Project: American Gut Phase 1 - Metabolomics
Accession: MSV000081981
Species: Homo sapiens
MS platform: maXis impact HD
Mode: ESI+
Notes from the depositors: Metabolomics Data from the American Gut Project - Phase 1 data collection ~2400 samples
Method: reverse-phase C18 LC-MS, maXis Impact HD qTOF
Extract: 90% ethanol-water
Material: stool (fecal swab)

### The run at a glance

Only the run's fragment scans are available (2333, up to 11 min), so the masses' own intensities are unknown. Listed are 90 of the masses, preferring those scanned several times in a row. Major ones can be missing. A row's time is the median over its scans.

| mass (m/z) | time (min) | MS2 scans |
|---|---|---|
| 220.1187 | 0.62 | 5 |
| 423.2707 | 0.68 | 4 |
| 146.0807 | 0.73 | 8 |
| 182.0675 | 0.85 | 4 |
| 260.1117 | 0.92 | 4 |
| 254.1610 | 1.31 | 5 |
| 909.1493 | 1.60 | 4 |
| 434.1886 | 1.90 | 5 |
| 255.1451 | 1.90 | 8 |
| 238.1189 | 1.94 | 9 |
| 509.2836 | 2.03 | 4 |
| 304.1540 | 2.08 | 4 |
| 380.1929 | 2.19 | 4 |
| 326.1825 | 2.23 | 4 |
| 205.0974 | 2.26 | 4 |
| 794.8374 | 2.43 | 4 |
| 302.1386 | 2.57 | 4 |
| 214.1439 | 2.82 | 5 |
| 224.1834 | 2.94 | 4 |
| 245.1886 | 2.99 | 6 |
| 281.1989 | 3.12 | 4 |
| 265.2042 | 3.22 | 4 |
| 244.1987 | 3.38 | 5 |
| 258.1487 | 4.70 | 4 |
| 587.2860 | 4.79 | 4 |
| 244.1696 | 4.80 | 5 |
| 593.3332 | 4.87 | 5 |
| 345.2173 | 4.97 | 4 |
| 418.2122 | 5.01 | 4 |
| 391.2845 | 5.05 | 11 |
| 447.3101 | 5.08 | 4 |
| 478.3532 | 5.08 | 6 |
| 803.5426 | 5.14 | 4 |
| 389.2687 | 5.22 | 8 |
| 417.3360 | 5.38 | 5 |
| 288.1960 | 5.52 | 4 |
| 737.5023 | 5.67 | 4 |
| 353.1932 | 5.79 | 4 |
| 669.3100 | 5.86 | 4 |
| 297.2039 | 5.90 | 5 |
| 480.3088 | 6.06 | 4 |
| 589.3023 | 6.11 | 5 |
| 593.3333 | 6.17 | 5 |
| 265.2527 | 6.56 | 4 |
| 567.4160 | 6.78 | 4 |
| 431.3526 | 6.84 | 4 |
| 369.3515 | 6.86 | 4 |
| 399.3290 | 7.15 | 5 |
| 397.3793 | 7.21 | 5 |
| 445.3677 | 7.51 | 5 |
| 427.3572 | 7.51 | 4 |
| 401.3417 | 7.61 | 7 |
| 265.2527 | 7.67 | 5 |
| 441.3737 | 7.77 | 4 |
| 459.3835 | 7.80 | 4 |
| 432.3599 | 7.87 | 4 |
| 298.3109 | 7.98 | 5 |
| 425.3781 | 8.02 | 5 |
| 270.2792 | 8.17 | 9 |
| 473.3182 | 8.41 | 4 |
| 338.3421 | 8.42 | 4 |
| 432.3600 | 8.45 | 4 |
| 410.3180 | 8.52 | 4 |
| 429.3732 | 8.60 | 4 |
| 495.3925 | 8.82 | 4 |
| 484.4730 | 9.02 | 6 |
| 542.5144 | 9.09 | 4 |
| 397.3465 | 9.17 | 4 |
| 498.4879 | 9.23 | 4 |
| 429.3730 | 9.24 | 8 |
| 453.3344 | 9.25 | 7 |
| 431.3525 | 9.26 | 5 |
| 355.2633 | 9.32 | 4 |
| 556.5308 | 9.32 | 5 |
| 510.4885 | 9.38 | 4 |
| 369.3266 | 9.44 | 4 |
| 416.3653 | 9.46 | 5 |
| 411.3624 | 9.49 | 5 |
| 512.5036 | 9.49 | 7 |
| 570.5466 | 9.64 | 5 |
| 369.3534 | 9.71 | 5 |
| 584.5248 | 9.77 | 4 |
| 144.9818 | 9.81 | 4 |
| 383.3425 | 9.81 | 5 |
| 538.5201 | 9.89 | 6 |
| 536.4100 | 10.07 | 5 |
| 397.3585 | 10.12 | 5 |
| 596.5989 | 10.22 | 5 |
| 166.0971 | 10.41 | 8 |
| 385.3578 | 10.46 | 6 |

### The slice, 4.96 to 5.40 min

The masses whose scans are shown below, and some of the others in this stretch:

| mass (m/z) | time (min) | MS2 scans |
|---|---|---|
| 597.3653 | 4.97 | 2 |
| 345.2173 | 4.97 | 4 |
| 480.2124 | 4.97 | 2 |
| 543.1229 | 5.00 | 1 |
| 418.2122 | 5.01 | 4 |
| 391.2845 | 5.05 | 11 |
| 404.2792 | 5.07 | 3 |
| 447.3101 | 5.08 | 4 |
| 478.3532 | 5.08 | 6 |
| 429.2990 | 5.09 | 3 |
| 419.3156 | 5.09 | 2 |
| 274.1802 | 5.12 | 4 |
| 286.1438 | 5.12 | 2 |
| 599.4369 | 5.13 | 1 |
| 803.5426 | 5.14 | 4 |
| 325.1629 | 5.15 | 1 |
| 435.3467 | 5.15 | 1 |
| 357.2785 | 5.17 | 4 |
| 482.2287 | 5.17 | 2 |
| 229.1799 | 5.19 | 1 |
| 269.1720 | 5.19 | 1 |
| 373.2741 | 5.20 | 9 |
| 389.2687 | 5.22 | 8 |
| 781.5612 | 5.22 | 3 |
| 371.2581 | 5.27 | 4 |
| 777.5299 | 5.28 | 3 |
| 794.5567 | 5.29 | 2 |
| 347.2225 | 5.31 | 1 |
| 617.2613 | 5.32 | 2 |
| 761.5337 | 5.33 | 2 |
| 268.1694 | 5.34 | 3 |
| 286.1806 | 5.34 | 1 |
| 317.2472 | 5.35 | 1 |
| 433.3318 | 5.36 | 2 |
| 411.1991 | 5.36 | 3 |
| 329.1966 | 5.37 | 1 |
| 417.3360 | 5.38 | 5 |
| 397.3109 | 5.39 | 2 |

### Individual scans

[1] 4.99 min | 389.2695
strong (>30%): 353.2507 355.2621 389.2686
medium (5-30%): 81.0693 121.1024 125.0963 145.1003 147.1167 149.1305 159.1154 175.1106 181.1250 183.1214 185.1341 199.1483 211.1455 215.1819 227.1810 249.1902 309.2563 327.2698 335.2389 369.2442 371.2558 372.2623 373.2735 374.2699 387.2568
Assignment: Fragments: 199.1483 C15H19+, 147.1167 C11H15+. Ion formula C24H37O4+; adduct and structure open.

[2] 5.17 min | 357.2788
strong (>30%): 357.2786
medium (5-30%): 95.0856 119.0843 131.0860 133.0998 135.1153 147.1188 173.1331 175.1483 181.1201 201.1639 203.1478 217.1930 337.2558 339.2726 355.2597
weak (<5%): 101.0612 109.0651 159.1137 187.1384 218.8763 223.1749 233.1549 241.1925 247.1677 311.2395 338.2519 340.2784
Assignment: Assigned product ions: 201.1639 C15H21+, 131.0860 C10H11+, 95.0856 C7H11+. Ion formula C24H37O2+; adduct and structure open.

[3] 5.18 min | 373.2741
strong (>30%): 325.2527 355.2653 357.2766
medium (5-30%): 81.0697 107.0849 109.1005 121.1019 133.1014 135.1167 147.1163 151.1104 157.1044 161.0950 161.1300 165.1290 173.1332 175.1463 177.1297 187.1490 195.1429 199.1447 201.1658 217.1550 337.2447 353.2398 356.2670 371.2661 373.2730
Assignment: Peaks explained: 325.2527 C23H33O+, 147.1163 C11H15+, 121.1019 C9H13+, 107.0849 C8H11+. Ion formula C24H37O3+; adduct and structure open.

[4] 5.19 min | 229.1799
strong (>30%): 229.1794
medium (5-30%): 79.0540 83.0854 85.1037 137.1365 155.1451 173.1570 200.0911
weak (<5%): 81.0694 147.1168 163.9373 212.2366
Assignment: Peaks explained: 147.1168 C11H15+, 83.0854 C6H11+, 81.0694 C6H9+, 79.0540 C6H7+. Ion formula C13H25O3+; adduct and structure open.

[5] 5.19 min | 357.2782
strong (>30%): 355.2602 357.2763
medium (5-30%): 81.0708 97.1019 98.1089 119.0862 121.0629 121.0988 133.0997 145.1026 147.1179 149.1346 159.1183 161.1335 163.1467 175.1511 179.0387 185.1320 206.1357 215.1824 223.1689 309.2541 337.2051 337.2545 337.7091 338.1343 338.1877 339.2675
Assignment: Losses from the precursor: H2O to 339.2675. Tentative composition C24H37O2+.

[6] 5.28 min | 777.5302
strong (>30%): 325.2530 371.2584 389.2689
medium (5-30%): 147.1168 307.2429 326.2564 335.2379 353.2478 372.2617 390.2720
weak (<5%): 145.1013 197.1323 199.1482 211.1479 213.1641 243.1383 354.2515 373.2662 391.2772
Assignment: Ion formula C48H73O8+; adduct and structure open. (p = 1.00) Class: Steroids and steroid derivatives.

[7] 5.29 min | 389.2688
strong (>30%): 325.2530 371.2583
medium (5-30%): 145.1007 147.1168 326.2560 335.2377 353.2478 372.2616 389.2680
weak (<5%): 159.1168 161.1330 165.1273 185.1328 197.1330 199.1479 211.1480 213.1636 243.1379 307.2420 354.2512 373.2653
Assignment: Fragment formulas: 371.2583 C24H35O3+, 353.2478 C24H33O2+, 335.2377 C24H31O+, 325.2530 C23H33O+, 147.1168 C11H15+, 145.1007 C11H13+. Ion formula C24H37O4+; adduct and structure open. (p = 1.00) Class: Steroids and steroid derivatives.

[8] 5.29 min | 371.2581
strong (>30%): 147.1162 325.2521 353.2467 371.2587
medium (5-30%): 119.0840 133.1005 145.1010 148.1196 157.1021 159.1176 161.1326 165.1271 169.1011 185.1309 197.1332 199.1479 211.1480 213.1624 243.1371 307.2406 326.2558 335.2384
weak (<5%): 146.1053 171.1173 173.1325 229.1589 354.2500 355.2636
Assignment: Fragment formulas: 353.2467 C24H33O2+, 325.2521 C23H33O+, 147.1162 C11H15+, 145.1010 C11H13+. Ion formula C24H35O3+; adduct and structure open. (p = 1.00) Class: Steroids and steroid derivatives. Possibly formed in the source.

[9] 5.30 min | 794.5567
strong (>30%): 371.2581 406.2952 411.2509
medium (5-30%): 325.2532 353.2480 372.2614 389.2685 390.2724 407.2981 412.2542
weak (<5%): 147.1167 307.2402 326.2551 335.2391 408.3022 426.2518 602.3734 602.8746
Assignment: Tentative composition C48H76NO8+. Another ion of the same compound would help confirm this. (p = 0.76)

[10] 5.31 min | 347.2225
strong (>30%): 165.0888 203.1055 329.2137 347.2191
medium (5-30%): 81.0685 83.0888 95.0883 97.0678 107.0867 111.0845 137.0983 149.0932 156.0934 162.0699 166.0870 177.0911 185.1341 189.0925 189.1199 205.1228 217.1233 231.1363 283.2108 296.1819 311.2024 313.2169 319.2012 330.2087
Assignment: No formula scored well. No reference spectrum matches.

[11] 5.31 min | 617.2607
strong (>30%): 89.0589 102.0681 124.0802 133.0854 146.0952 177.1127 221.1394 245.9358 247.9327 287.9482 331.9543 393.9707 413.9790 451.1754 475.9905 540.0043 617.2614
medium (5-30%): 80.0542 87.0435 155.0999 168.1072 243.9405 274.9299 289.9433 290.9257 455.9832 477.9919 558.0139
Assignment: Tentative composition C33H37N4O8+. This spectrum alone may not be enough to confirm it. Much of the strong signal is not assigned to this ion.

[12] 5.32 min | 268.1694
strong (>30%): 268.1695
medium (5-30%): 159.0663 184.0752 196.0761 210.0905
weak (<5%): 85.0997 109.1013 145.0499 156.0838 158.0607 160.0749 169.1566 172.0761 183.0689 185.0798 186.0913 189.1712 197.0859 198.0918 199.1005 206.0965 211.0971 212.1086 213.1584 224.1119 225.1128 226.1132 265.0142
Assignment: Tentative formulas, best first: C18H22NO+, score 0.67. Assuming C18H22NO+: fragments: 210.0905 C14H12NO+, 184.0752 C12H10NO+. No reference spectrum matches.

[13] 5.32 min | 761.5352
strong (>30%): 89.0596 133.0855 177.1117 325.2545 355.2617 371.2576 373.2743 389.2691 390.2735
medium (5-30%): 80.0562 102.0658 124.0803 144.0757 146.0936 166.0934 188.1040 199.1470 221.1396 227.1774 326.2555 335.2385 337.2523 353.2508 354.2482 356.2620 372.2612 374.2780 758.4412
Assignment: Small ions: 102.0658 C3H8N3O+, 89.0596 C4H9O2+. Commonly read as 89.0596 (polyethylene glycol unit), though other structures fit. No formula scored well. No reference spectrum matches.

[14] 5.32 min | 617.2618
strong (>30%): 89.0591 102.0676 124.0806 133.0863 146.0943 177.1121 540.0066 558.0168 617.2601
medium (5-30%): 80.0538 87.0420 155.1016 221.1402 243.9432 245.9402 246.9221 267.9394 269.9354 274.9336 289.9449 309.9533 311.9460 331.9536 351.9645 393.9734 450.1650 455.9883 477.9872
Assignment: Small ions: 89.0591 C4H9O2+. Commonly read as 89.0591 (polyethylene glycol unit), though other structures fit. No formula scored well. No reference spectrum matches.

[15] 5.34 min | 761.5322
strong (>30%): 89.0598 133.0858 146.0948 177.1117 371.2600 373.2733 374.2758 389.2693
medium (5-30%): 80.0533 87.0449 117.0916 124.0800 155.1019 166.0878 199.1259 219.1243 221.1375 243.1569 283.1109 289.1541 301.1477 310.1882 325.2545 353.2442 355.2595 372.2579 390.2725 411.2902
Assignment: Small ions: 89.0598 C4H9O2+. Commonly read as 89.0598 (polyethylene glycol unit), though other structures fit. No formula scored well. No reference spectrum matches.

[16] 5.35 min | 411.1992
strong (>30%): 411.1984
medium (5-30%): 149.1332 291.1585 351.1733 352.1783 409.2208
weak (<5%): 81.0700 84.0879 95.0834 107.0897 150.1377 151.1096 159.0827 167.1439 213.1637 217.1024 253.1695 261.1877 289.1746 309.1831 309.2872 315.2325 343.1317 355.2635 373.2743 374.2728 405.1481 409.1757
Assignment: Tentative composition C19H32NaO8+.

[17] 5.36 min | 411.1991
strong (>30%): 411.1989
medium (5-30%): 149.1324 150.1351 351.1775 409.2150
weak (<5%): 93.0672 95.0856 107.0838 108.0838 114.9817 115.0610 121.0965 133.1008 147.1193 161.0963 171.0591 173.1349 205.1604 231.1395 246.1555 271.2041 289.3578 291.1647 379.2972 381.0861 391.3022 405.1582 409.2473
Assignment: Losses from the precursor: C2H4O2 to 351.1775. Fragment formulas: 351.1775 C17H28NaO6+, 149.1324 C11H17+, 95.0856 C7H11+. Tentative composition C19H32NaO8+.

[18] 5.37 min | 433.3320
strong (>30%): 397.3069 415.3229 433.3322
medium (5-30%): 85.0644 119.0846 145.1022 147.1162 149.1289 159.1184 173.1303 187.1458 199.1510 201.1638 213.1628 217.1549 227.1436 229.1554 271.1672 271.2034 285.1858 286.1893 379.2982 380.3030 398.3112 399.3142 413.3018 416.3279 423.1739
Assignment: Assigned product ions: 379.2982 C27H39O+, 213.1628 C16H21+, 147.1162 C11H15+, 119.0846 C9H11+. Ion formula C27H45O4+; adduct and structure open.

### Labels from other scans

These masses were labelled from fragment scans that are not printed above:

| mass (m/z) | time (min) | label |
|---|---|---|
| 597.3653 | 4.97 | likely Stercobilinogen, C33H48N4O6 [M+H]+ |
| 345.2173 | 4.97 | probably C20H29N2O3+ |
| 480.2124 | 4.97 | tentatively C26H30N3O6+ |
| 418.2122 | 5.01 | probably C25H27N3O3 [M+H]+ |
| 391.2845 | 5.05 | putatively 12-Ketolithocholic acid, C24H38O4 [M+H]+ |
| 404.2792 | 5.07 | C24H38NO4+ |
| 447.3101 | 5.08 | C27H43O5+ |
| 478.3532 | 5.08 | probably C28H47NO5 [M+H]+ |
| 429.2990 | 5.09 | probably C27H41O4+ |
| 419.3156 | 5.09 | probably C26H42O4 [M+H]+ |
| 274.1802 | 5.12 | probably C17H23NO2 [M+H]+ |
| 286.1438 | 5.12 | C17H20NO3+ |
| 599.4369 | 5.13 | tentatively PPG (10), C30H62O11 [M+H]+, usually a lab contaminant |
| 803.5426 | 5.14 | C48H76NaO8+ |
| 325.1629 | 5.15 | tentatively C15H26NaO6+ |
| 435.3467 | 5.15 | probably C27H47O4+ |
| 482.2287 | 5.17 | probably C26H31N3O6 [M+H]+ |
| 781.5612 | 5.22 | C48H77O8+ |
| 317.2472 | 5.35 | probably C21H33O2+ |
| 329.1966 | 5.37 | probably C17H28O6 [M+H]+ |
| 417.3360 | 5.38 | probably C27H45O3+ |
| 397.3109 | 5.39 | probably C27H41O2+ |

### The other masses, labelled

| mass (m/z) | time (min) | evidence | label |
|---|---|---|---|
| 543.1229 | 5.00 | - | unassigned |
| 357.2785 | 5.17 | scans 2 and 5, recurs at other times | probably C24H37O2+ (perhaps background, or a peak's tail) |
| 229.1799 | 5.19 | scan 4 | probably C13H25O3+ |
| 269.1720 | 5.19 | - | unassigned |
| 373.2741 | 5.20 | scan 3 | probably C24H37O3+ |
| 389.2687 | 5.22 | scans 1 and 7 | probably C24H37O4+ |
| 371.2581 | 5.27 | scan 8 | C24H35O3+ |
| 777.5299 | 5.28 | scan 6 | C48H73O8+ |
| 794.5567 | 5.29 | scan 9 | tentatively C48H76NO8+ |
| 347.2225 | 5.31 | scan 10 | unassigned |
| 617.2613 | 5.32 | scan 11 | tentatively C33H37N4O8+ (the spectrum may be mixed) |
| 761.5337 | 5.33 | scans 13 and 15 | unassigned |
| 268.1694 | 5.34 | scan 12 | unassigned |
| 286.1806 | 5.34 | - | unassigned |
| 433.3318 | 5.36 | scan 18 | probably C27H45O4+ |
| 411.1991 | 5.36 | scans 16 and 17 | tentatively C19H32NaO8+ |